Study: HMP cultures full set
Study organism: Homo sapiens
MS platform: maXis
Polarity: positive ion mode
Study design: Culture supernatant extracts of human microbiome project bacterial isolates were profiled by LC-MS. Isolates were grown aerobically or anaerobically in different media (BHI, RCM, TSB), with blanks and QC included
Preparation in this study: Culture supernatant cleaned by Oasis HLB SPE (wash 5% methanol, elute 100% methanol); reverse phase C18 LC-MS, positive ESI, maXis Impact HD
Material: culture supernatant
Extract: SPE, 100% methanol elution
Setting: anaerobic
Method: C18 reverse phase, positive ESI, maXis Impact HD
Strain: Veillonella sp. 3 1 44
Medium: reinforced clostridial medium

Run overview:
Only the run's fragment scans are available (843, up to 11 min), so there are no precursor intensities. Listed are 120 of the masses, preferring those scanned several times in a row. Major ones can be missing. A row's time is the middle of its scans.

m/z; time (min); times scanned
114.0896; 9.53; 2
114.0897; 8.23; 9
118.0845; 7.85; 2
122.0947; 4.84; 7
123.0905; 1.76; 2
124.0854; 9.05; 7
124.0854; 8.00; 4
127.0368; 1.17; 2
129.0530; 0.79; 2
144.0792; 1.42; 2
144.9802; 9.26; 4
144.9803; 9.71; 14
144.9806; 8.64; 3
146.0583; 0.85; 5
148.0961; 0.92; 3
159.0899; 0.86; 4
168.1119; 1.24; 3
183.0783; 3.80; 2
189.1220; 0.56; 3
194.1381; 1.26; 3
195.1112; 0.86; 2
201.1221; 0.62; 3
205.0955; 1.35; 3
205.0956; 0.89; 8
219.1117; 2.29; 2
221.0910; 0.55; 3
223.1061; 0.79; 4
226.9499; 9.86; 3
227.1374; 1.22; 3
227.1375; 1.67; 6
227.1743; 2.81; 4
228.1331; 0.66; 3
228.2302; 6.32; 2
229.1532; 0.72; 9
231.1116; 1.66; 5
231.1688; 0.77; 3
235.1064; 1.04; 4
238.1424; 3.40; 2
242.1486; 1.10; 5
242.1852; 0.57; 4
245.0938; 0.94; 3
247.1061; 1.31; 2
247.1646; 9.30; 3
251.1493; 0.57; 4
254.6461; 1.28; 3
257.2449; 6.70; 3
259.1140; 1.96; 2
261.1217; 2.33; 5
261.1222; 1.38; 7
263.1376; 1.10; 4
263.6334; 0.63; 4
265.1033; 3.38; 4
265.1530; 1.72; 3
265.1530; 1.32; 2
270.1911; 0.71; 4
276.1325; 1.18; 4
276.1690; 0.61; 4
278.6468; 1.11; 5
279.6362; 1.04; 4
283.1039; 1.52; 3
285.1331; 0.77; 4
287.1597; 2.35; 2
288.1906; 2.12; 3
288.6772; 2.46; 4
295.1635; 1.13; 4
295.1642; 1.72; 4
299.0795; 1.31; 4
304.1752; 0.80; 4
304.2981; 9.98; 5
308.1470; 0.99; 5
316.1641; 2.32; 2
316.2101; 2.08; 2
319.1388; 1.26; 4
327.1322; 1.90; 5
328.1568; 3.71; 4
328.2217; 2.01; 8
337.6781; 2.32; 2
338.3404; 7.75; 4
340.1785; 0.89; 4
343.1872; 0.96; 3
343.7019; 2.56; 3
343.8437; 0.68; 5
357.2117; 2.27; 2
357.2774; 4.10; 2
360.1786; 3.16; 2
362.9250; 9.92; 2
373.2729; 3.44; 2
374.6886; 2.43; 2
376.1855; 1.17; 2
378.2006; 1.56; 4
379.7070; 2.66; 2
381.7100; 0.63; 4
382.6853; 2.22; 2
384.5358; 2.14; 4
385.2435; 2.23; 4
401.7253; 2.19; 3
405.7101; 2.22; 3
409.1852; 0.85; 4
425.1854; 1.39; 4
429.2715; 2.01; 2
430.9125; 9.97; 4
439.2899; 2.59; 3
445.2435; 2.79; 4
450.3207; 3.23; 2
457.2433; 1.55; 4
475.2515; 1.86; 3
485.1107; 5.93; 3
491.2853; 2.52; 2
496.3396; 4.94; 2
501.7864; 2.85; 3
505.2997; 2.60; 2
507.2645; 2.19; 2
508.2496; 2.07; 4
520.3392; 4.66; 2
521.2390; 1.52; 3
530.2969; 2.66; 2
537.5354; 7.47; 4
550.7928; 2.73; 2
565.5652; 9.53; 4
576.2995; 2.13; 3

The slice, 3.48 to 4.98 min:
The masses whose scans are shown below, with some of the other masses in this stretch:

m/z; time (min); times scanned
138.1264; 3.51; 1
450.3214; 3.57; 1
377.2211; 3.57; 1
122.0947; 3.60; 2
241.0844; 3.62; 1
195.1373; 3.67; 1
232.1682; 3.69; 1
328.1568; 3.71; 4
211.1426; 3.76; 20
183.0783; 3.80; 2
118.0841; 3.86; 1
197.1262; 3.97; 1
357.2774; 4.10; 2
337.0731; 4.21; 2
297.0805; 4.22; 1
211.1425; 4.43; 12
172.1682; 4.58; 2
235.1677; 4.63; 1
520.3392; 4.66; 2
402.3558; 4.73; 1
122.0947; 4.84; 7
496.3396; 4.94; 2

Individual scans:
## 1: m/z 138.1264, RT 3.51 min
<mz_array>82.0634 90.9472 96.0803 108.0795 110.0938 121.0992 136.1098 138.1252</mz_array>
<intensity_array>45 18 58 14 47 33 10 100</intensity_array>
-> Precursor loses NH3 to 121.0992, C2H4 to 110.0938, C3H6 to 96.0803, C4H8 to 82.0634. Fragments with one fitting formula: 96.0803 C6H10N+. No confident formula. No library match.

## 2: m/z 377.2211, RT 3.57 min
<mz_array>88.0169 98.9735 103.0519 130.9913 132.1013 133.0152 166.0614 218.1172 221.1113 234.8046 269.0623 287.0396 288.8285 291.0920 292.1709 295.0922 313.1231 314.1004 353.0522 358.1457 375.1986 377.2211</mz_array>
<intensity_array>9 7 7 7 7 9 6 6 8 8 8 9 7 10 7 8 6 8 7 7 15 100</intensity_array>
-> Ion formula probably C22H30N2NaO2+. Another ion of the same compound would help confirm this.

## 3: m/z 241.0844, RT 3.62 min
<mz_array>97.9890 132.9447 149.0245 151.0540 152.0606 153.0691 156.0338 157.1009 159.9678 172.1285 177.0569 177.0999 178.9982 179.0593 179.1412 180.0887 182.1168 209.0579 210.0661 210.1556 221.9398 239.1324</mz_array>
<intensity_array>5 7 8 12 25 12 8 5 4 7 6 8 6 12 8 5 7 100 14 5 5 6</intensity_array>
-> The ion is C15H13O3+. This scan alone may not settle the call. Estimated probability 0.96.
Assigned peaks: m/z 151.0540 C12H7+ (loss of C3H6O3); m/z 152.0606 C12H8+•; m/z 153.0691 C12H9+ (loss of C3H4O3); m/z 157.1009 C12H13+ (loss of C3O3); m/z 209.0579 C14H9O2+ (loss of CH4O); m/z 210.0661 C14H10O2+•

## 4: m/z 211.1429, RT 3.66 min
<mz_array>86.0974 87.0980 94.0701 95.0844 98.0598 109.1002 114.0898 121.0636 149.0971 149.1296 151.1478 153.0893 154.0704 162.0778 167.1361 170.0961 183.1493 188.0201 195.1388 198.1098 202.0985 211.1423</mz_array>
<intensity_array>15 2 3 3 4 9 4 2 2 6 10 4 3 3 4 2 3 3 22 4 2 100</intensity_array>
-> The ion is C11H19N2O2+. This scan alone may not settle the call.

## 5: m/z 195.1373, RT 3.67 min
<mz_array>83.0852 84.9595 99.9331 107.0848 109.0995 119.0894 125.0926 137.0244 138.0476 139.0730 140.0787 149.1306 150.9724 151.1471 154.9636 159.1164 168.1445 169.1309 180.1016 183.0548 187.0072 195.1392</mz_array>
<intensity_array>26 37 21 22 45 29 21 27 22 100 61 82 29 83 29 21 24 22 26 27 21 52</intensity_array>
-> The ion is C12H19O2+. Some main peaks are unassigned, so the spectrum may be mixed.

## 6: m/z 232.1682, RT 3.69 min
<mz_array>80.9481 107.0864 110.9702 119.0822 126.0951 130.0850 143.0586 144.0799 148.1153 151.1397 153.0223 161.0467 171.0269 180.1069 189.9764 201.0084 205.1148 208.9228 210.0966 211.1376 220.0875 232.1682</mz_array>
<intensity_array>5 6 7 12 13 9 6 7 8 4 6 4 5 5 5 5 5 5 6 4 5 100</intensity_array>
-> The ion is C15H22NO+. This scan alone may not settle the call.

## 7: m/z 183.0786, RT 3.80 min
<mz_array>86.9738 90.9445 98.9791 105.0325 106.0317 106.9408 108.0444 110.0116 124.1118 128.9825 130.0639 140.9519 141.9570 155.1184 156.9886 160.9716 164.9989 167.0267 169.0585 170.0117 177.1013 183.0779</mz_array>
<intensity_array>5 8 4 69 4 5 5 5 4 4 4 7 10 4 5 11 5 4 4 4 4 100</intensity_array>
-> Precursor loses C6H6 to 105.0325. No confident formula. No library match.

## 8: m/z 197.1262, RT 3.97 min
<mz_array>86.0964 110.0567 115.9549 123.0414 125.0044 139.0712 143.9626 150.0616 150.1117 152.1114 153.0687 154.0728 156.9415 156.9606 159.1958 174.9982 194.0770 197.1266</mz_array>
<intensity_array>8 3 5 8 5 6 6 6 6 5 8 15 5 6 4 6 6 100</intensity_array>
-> Fragments with one fitting formula: 150.1117 C6H16NO3+, 86.0964 C5H12N+. Often a marker: 86.0964 (leucine or isoleucine immonium); isomers are possible. No confident formula. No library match.

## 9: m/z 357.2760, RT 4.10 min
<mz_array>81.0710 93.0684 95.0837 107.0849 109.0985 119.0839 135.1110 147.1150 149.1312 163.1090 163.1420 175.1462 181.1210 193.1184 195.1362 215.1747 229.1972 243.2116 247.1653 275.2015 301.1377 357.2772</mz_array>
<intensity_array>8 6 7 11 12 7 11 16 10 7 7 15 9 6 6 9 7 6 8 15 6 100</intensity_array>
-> Ion formula probably C24H37O2+.

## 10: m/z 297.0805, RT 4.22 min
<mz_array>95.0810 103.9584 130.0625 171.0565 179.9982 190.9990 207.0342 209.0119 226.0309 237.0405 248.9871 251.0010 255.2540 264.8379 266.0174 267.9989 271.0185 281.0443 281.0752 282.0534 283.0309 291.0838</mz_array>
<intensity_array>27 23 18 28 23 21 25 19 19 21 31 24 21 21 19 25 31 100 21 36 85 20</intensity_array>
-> Ion formula probably C12H13F3N2NaO2+. This scan alone may not settle the call. Some main peaks are unassigned, so the spectrum may be mixed.

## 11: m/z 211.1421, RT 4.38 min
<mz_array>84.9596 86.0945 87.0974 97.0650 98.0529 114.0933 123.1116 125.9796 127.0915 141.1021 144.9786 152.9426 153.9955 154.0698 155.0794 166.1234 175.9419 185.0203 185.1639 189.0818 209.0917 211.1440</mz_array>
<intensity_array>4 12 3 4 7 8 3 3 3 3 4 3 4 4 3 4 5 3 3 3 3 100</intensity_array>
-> The ion is C11H19N2O2+. This scan alone may not settle the call.

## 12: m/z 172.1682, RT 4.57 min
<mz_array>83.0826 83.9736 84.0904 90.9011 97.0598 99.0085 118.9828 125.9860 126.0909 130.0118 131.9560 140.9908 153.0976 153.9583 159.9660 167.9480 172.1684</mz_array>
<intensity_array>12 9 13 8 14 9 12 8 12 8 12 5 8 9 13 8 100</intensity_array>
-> Ion formula probably C10H22NO+. This scan alone may not settle the call.

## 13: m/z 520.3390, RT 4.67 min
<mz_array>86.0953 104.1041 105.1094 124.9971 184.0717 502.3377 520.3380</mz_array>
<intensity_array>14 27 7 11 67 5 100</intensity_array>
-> Tentatively the lipid LPC 18:2 (C26H50NO7P, [M+H]+). This scan alone may not settle the call. Estimated probability 0.54.
Assigned peaks: m/z 86.0953 C5H12N+; m/z 184.0717 C5H15NO4P+; m/z 520.3380 C26H51NO7P+ precursor

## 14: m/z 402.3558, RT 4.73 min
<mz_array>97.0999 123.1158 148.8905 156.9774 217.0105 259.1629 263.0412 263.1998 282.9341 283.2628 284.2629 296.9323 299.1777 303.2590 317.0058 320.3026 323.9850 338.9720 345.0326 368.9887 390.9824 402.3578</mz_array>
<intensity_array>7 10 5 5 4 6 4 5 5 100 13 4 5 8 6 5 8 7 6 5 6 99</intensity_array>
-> [M]+ of C23H48NO4; a weak lead is 2-hexadecanoyloxyethyl-bis(2-hydroxyethyl)-methylazanium, CCCCCCCCCCCCCCCC(=O)OCC[N+](C)(CCO)CCO or something close to it. This scan alone may not settle the call. Estimated probability 0.64.
Assigned peaks: m/z 97.0999 C7H13+; m/z 123.1158 C9H15+; m/z 283.2628 C18H35O2+; m/z 402.3578 C23H48NO4+ precursor

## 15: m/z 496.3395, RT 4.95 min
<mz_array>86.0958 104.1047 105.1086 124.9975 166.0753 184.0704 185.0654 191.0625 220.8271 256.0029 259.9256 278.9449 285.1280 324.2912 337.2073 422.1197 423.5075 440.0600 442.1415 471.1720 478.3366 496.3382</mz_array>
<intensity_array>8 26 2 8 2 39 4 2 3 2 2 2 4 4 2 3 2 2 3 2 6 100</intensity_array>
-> The ion is C24H51NO7P+.

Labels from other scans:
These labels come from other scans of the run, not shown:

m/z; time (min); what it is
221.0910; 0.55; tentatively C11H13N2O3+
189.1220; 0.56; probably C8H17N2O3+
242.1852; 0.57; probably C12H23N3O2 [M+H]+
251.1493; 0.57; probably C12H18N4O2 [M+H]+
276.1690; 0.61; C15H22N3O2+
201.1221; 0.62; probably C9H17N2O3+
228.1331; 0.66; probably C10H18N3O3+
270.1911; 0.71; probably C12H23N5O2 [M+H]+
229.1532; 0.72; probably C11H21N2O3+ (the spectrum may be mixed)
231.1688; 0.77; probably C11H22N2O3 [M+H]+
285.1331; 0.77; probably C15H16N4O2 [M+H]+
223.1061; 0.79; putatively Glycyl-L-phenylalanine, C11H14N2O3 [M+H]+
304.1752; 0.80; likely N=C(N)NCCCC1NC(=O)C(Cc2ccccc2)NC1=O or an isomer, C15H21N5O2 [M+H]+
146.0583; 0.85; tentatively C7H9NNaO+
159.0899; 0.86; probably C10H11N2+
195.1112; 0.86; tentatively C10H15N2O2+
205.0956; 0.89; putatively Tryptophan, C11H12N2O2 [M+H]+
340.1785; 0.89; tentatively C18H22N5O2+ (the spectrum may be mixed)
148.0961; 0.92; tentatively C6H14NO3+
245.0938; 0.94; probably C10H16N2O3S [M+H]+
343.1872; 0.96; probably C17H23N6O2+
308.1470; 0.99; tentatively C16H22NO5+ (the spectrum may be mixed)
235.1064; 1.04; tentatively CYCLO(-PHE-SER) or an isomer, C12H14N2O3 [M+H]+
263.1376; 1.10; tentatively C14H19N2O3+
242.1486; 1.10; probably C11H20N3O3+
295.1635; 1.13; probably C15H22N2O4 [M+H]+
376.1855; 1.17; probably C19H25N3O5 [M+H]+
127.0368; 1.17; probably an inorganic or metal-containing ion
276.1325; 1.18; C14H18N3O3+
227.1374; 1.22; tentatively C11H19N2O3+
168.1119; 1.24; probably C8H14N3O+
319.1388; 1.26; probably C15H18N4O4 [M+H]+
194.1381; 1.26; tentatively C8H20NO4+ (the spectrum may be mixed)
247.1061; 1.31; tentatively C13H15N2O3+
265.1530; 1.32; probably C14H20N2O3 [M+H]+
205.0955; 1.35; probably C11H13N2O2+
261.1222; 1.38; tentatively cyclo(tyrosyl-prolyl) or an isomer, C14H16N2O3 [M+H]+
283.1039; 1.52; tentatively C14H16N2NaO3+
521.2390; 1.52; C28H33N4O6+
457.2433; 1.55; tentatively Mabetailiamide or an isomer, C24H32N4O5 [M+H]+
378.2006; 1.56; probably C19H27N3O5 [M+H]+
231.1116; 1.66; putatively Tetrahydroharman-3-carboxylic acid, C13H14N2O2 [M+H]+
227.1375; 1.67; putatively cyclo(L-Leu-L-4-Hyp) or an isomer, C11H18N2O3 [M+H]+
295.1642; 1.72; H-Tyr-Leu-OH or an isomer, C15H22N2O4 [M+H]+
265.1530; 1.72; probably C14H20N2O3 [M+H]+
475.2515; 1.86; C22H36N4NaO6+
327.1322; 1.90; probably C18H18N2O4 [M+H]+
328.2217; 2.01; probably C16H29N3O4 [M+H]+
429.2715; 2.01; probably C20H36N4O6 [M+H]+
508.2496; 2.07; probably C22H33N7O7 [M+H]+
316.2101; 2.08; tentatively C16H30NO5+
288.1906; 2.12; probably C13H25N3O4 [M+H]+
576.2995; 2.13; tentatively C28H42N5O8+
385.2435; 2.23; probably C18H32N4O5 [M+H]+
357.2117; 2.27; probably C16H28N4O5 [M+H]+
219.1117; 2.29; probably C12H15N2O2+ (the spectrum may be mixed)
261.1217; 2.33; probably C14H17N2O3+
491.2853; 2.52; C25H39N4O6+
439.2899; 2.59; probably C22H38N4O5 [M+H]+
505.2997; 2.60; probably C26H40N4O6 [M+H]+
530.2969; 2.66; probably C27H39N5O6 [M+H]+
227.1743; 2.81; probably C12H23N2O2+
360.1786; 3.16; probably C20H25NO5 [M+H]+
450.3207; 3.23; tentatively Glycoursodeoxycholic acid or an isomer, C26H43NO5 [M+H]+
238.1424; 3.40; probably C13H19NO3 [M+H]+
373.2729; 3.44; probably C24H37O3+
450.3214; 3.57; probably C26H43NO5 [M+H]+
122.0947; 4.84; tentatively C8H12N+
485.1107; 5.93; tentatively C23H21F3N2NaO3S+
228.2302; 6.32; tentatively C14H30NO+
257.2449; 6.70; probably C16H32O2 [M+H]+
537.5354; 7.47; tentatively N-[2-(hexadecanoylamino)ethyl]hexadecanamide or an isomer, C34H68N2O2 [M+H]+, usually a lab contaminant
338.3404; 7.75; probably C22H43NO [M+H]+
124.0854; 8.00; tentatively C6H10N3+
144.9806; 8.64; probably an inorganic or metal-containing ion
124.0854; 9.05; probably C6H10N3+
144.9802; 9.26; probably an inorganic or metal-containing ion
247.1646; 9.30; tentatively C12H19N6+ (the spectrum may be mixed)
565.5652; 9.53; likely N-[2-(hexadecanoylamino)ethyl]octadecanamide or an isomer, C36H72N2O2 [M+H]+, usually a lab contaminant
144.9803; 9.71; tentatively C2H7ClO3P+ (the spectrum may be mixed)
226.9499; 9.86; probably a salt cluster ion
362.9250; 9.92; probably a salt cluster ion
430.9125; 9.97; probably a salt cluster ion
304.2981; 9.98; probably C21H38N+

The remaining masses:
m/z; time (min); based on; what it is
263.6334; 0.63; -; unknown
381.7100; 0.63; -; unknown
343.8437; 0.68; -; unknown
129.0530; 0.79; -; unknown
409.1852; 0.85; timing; probably [2M+H]+ of the molecule that gives 205.0956 (putatively Tryptophan)
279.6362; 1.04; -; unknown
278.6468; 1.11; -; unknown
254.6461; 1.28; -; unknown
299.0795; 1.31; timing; probably [M+K]+ of the molecule that gives 261.1222 (tentatively cyclo(tyrosyl-prolyl) or an isomer)
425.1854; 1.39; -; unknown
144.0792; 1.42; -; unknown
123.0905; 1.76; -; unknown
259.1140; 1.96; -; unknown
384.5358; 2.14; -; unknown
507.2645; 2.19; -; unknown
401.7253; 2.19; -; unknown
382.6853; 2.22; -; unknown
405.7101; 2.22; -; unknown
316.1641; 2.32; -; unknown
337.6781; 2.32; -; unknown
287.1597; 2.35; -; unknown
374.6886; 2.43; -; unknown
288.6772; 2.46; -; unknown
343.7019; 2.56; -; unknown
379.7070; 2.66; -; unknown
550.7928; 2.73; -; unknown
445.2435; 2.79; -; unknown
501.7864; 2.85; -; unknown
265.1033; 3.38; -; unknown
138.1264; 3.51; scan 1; unknown
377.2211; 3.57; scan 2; tentatively C22H30N2NaO2+
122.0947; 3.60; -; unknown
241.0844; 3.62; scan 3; probably C15H13O3+
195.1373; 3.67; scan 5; probably C12H19O2+ (the spectrum may be mixed)
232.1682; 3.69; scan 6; probably C15H22NO+
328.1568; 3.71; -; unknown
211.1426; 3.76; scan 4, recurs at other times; probably C11H19N2O2+ (perhaps background, or a peak's tail)
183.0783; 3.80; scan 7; unknown
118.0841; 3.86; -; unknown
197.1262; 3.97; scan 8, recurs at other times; unknown (perhaps background, or a peak's tail)
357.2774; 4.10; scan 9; tentatively C24H37O2+
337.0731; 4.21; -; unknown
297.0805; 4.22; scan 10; tentatively C12H13F3N2NaO2+ (the spectrum may be mixed)
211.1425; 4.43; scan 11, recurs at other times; probably C11H19N2O2+ (perhaps background, or a peak's tail)
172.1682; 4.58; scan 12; tentatively C10H22NO+
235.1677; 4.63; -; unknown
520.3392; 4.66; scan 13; tentatively LPC 18:2, C26H50NO7P [M+H]+
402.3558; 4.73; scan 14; tentatively 2-hexadecanoyloxyethyl-bis(2-hydroxyethyl)-methylazanium or an isomer, C23H48NO4 [M]+, usually a lab contaminant
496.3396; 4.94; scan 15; probably C24H51NO7P+
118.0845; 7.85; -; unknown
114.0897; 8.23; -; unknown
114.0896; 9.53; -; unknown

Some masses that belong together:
- At 0.89 min, 2 masses probably come from one molecule, putatively Tryptophan (C11H12N2O2): 205.0956 [M+H]+ and 409.1852 [2M+H]+.
- At 1.38 min, 2 masses probably come from one molecule, tentatively cyclo(tyrosyl-prolyl) or an isomer (C14H16N2O3): 261.1222 [M+H]+ and 299.0795 [M+K]+.